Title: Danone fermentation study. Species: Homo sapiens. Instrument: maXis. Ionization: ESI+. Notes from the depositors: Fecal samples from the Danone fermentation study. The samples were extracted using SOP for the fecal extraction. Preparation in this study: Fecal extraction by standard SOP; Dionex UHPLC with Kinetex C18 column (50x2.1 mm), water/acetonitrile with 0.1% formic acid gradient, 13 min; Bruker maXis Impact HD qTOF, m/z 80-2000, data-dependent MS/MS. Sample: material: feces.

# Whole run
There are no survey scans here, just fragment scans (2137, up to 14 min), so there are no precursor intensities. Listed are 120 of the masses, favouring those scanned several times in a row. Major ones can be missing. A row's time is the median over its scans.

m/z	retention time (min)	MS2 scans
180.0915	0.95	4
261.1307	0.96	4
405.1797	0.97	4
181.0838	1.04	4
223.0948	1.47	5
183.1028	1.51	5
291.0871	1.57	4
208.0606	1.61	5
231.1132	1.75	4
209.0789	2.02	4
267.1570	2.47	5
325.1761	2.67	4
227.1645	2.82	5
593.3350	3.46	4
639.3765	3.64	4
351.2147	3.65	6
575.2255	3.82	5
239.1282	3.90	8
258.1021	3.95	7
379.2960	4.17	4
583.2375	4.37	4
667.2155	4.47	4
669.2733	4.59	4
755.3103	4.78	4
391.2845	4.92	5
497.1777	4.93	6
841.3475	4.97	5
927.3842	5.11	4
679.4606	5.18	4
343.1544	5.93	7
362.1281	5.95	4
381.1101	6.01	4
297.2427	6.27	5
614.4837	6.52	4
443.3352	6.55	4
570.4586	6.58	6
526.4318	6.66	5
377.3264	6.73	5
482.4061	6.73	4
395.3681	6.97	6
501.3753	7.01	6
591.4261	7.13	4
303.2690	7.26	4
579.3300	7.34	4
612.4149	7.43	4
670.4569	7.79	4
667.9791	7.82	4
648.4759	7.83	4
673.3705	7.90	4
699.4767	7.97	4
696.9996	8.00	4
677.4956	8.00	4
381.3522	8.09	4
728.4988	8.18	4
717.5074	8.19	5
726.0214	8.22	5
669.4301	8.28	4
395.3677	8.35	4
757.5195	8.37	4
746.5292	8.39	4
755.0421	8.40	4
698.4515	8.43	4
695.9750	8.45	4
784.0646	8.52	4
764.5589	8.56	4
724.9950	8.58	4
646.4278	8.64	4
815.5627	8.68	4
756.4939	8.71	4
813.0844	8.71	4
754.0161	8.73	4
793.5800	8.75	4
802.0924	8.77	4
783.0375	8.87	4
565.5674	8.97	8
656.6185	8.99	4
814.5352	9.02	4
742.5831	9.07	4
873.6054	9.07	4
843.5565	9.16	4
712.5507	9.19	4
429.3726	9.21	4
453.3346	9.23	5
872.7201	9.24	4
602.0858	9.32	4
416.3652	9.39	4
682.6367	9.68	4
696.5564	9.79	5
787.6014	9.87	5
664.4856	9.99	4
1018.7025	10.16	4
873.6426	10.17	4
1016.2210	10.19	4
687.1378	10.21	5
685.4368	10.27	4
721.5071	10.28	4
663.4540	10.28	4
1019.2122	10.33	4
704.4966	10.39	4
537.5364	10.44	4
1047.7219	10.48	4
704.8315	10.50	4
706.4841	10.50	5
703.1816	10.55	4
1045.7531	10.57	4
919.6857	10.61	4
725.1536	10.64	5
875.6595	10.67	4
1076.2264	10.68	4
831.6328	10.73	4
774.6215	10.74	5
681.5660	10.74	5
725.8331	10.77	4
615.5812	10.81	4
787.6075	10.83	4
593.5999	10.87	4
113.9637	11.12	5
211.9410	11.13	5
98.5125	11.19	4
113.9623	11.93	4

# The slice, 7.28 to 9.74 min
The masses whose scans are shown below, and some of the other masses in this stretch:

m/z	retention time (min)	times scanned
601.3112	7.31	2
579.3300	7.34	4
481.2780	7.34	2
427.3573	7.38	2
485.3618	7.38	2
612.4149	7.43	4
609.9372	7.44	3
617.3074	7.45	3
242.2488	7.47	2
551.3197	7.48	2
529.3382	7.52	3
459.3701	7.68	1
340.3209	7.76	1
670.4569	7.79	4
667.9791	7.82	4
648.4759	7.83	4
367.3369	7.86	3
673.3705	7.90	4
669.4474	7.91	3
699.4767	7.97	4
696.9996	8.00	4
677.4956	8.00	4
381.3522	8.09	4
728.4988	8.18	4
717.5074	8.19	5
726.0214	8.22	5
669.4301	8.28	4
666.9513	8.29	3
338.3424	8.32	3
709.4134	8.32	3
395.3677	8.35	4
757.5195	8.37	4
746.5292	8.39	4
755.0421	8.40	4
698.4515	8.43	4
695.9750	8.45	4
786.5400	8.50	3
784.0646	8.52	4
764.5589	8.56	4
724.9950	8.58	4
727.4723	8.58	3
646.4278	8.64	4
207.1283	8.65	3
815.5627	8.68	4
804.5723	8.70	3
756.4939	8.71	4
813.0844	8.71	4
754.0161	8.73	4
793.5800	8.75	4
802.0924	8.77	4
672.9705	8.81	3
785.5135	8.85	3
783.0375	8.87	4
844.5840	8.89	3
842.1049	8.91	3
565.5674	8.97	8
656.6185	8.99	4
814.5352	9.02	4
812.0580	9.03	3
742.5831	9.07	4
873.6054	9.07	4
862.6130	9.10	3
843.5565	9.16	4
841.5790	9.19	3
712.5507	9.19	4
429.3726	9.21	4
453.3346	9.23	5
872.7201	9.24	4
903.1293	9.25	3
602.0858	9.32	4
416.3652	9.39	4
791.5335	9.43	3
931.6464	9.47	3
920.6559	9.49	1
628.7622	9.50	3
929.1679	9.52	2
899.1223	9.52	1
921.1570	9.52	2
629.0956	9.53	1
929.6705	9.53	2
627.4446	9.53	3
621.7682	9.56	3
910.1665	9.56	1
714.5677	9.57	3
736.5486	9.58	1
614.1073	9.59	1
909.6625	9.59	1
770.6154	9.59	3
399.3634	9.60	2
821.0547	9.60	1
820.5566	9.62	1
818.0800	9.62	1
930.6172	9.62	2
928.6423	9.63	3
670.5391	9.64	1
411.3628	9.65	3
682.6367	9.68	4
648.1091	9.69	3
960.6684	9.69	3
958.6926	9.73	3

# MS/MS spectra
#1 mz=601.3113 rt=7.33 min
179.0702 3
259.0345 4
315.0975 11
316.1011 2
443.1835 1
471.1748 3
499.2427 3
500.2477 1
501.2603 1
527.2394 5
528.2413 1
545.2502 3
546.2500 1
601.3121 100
Ion C28H51NaO10P+, likely [M+Na]+ of C28H51O10P; structure open.
Peaks: 179.0702 C10H11O3+; 259.0345 C8H13NaO6P+; 315.0975 C12H21NaO6P+; 471.1748 C20H33NaO9P+; 499.2427 C23H41NaO8P+; 527.2394 C24H41NaO9P+ loss of C4H10O; 545.2502 C24H43NaO10P+ loss of C4H8; 601.3121 C28H51NaO10P+ (precursor)

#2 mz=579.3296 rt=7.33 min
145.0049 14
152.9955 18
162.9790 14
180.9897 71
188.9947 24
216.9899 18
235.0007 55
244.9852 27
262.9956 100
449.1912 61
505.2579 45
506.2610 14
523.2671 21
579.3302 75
Elutes with scan 1, and the two masses fit one molecule, C28H51O10P, as [M+Na]+ there and [M+H]+ here. So this ion is probably C28H52O10P+.
Peaks: 145.0049 C5H6O3P+; 152.9955 C3H6O5P+; 162.9790 C4H4O5P+; 180.9897 C4H6O6P+; 188.9947 C6H6O5P+; 216.9899 C7H6O6P+; 235.0007 C7H8O7P+; 244.9852 C8H6O7P+; 262.9956 C8H8O8P+; 505.2579 C24H42O9P+ loss of C4H10O; 523.2671 C24H44O10P+ loss of C4H8; 579.3302 C28H52O10P+ (precursor)

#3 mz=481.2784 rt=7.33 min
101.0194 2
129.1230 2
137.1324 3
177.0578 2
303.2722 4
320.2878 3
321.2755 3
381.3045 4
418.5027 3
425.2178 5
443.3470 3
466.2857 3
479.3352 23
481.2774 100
Ion formula probably C24H42NaO8+. Another ion of the same compound would help confirm this.

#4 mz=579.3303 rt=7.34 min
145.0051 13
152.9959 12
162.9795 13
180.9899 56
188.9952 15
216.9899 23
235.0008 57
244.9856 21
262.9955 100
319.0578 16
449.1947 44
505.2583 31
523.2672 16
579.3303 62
Comes out with scan 1, and together they fit one molecule, C28H51O10P, as [M+Na]+ there and [M+H]+ here. That would make the ion C28H52O10P+.
Peaks: 145.0051 C5H6O3P+; 152.9959 C3H6O5P+; 162.9795 C4H4O5P+; 180.9899 C4H6O6P+; 188.9952 C6H6O5P+; 216.9899 C7H6O6P+; 235.0008 C7H8O7P+; 244.9856 C8H6O7P+; 262.9955 C8H8O8P+; 449.1947 C20H34O9P+; 505.2583 C24H42O9P+ loss of C4H10O; 523.2672 C24H44O10P+ loss of C4H8; 579.3303 C28H52O10P+ (precursor)

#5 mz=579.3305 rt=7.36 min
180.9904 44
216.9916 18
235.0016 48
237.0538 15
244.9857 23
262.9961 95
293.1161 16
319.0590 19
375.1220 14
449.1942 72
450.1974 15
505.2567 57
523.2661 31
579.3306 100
Comes out with scan 1, and together they fit one molecule, C28H51O10P, as [M+Na]+ there and [M+H]+ here. The ion is then C28H52O10P+.
Peaks: 180.9904 C4H6O6P+; 244.9857 C8H6O7P+; 262.9961 C8H8O8P+; 293.1161 C12H22O6P+; 449.1942 C20H34O9P+; 505.2567 C24H42O9P+ loss of C4H10O; 523.2661 C24H44O10P+ loss of C4H8; 579.3306 C28H52O10P+ (precursor)

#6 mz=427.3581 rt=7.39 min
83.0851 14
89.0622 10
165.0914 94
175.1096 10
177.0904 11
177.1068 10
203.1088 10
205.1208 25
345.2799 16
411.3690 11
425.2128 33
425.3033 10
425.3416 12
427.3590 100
Ion C29H47O2+, likely [M+H]+ of C29H46O2; structure open.

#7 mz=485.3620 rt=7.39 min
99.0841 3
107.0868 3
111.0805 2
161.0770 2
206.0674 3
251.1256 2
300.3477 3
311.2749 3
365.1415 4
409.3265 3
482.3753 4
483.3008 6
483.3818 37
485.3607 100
Ion formula probably C31H49O4+. This scan alone may not settle the call.

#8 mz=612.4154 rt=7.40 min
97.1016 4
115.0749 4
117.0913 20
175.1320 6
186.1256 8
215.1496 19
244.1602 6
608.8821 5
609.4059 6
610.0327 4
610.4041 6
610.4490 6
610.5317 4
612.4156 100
By mass alone: 117.0913 C6H13O2+, 97.1016 C7H13+.

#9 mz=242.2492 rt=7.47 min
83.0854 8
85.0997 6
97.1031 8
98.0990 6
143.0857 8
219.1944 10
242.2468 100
Ion formula C15H32NO+; adduct and structure open. This scan alone may not settle the call.

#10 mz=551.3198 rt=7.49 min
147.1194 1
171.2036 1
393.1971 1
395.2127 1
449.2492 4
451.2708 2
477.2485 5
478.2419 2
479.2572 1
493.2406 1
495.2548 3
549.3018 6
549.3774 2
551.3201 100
Ion formula probably C28H48NaO9+. Another ion of the same compound would help confirm this.

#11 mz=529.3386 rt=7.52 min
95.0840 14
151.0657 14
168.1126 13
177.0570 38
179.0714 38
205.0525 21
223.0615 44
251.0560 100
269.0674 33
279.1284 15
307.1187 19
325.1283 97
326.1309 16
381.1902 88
Ion formula probably C28H49O9+. This scan alone may not settle the call. Much of the strong signal is not assigned to this ion.

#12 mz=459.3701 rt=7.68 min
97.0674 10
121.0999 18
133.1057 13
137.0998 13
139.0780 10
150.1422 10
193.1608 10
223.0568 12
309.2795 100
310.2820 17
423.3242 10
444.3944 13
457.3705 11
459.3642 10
Not annotated.

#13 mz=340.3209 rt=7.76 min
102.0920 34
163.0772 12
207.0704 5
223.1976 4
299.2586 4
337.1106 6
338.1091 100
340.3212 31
Ion formula C21H42NO2+; adduct and structure open. This scan alone may not settle the call. Much of the strong signal is not assigned to this ion.

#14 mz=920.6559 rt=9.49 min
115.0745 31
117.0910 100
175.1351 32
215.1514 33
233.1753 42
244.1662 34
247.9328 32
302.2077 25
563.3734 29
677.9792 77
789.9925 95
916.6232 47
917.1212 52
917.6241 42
By mass alone: 117.0910 C6H13O2+.

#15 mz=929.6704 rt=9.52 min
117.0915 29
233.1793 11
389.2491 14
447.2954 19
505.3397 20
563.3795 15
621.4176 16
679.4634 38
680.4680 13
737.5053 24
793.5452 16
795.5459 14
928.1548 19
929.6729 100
By mass alone: 117.0915 C6H13O2+.

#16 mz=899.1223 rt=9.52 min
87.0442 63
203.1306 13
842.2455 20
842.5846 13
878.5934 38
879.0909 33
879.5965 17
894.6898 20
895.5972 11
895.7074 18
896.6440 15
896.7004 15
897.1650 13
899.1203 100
By mass alone: 87.0442 C4H7O2+.

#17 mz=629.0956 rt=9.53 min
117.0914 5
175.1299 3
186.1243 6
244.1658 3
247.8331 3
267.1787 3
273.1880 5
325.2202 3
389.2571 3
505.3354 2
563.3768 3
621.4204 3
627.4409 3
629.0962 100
By mass alone: 117.0914 C6H13O2+.

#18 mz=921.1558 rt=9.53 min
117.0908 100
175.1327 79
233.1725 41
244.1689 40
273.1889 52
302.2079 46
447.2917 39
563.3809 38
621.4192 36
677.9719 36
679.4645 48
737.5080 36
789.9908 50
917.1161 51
Unknown.

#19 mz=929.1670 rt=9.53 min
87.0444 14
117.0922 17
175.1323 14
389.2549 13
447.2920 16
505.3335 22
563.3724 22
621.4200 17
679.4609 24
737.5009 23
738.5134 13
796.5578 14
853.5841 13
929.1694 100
By mass alone: 87.0444 C4H7O2+.

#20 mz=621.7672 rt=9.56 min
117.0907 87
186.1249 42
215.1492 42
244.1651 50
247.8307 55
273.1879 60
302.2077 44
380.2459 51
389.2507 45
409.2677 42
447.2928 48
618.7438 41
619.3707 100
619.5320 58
Unknown.

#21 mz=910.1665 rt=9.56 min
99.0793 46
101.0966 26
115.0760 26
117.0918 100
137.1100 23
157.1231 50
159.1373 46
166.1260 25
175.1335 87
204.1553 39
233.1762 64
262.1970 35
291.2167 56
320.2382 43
By mass alone: 157.1231 C9H17O2+, 117.0918 C6H13O2+, 115.0760 C6H11O2+, 101.0966 C6H13O+.

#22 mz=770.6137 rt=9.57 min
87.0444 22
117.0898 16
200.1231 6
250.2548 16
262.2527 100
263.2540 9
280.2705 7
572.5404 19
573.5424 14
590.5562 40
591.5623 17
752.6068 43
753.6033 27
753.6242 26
Ion C44H84NO9+, likely [M+H]+ of C44H83NO9; structure open. This scan alone may not settle the call.
Peaks: 87.0444 C4H7O2+; 262.2527 C18H32N+; 572.5404 C38H70NO2+; 573.5424 C42H69+; 752.6068 C44H82NO8+ loss of H2O

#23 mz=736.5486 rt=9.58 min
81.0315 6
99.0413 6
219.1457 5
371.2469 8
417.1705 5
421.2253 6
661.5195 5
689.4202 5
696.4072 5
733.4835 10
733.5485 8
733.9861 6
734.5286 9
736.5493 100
Ion formula probably C44H75NNaO6+. Another ion of the same compound would help confirm this.

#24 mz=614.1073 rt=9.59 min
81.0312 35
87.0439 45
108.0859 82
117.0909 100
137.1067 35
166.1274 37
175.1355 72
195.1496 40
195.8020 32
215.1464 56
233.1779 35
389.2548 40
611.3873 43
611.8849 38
By mass alone: 117.0909 C6H13O2+, 87.0439 C4H7O2+.

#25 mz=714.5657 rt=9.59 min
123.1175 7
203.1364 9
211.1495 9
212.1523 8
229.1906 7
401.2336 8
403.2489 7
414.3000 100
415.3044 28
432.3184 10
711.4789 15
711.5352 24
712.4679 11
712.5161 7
Ion formula probably C44H76NO6+.
Peaks: 123.1175 C9H15+; 401.2336 C24H33O5+; 403.2489 C24H35O5+; 414.3000 C26H40NO3+

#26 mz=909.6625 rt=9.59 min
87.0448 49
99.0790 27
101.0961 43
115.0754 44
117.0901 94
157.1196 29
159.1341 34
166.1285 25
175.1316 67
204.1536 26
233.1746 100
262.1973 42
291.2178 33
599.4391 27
By mass alone: 115.0754 C6H11O2+, 101.0961 C6H13O+, 87.0448 C4H7O2+.

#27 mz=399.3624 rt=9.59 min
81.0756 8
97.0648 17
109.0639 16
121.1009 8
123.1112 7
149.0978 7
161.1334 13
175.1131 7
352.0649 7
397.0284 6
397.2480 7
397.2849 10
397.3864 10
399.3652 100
By mass alone: 161.1334 C12H17+, 121.1009 C9H13+, 97.0648 C6H9O+.

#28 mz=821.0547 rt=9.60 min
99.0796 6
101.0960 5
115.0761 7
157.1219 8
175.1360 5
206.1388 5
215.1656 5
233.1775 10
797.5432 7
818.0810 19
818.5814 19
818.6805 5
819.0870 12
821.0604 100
By mass alone: 115.0761 C6H11O2+, 101.0960 C6H13O+.

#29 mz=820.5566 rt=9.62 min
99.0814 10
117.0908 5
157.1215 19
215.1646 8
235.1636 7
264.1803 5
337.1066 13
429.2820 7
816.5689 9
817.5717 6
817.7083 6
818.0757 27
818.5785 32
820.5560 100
Unassigned.

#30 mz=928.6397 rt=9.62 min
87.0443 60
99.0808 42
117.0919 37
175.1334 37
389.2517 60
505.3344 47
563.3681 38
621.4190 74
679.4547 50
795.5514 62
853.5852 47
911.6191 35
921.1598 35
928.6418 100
By mass alone: 99.0808 C6H11O+, 87.0443 C4H7O2+.

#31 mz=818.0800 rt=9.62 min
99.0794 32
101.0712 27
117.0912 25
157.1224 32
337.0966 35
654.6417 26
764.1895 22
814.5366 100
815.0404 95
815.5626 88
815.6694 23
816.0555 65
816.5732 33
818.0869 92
By mass alone: 157.1224 C9H17O2+, 117.0912 C6H13O2+, 101.0712 C4H9N2O+.

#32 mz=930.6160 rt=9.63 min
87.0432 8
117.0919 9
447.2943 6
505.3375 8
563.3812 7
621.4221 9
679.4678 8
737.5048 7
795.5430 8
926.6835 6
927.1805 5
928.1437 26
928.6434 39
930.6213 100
By mass alone: 117.0919 C6H13O2+.

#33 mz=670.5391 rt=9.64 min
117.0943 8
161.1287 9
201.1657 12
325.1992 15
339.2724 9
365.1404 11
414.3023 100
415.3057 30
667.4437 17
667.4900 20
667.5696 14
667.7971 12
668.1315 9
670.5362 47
Ion formula probably C42H72NO5+. This scan alone may not settle the call.

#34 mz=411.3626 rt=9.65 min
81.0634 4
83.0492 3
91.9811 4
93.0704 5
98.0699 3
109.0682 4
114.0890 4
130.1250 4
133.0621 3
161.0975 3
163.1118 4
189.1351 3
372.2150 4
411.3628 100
Ion formula C29H47O+; adduct and structure open. This scan alone may not settle the call.

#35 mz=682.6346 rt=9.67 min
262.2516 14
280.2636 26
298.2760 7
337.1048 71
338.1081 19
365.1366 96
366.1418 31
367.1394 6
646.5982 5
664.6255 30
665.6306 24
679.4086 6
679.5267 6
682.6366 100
Ion formula C42H84NO5+; adduct and structure open.

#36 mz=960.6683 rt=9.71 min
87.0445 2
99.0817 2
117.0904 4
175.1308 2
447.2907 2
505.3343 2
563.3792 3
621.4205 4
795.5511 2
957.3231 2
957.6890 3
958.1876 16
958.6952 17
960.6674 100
By mass alone: 87.0445 C4H7O2+.

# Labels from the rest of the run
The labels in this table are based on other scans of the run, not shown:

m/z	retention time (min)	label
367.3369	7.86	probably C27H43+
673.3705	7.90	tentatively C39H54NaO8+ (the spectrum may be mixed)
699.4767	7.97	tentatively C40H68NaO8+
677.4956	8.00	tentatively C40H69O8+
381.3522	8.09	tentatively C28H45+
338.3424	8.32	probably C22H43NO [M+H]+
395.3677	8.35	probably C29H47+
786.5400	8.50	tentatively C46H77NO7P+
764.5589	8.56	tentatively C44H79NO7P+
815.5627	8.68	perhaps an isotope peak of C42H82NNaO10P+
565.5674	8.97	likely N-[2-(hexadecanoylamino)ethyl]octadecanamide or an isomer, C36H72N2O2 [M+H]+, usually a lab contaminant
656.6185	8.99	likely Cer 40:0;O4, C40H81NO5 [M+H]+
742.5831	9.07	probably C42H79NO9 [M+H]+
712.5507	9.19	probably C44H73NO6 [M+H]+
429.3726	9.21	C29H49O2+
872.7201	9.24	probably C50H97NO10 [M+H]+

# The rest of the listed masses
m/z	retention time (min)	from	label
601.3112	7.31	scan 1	probably C28H51O10P [M+Na]+
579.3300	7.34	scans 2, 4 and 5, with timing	probably [M+H]+ of the molecule that gives 601.3112 (C28H51O10P)
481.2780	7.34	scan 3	tentatively C24H42NaO8+
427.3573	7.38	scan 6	probably C29H46O2 [M+H]+
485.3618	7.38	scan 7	tentatively C31H49O4+
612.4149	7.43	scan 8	unlabelled
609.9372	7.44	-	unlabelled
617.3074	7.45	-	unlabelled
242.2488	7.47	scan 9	probably C15H32NO+
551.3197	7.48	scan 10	tentatively C28H48NaO9+
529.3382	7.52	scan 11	tentatively C28H49O9+ (the spectrum may be mixed)
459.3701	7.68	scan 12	unlabelled
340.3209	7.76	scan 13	probably C21H42NO2+ (the spectrum may be mixed)
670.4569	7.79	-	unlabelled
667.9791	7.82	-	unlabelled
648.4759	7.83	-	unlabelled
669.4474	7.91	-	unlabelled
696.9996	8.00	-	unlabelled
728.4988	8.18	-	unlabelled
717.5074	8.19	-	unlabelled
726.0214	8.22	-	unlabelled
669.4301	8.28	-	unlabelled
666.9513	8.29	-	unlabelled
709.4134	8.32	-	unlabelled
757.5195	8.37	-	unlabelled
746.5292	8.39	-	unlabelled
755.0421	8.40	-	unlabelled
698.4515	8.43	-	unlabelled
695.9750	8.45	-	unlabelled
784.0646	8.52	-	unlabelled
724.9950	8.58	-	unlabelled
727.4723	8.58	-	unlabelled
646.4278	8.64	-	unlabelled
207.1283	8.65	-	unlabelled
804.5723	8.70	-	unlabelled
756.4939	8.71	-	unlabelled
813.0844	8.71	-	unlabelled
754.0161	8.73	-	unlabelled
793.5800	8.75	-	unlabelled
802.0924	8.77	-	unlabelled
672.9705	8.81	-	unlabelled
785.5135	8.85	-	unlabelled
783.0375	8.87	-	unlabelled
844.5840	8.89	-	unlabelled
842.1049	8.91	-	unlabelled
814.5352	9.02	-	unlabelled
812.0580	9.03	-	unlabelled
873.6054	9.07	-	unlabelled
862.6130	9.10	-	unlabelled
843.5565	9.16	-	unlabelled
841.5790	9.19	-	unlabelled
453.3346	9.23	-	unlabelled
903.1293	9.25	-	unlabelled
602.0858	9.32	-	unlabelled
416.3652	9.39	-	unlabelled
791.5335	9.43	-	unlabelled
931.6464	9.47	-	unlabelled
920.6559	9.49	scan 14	unlabelled
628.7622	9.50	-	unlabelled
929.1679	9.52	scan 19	unlabelled
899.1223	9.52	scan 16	unlabelled
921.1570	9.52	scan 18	unlabelled
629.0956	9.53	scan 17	unlabelled
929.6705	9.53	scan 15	unlabelled
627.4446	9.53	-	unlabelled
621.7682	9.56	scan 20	unlabelled
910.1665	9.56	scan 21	unlabelled
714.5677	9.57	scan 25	tentatively C44H76NO6+
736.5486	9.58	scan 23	tentatively C44H75NNaO6+
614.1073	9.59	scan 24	unlabelled
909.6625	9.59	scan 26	unlabelled
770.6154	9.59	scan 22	probably C44H83NO9 [M+H]+
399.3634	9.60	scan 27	unlabelled
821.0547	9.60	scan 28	unlabelled
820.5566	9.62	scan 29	unlabelled
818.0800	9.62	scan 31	unlabelled
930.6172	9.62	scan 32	unlabelled
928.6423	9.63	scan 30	unlabelled
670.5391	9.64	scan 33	tentatively C42H72NO5+
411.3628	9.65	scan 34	probably C29H47O+
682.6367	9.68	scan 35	probably C42H84NO5+
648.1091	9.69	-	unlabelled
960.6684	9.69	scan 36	unlabelled
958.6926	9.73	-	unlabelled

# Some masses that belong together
- At 7.31 min, 2 masses probably come from one molecule, C28H51O10P: 601.3112 [M+Na]+ and 579.3300 [M+H]+.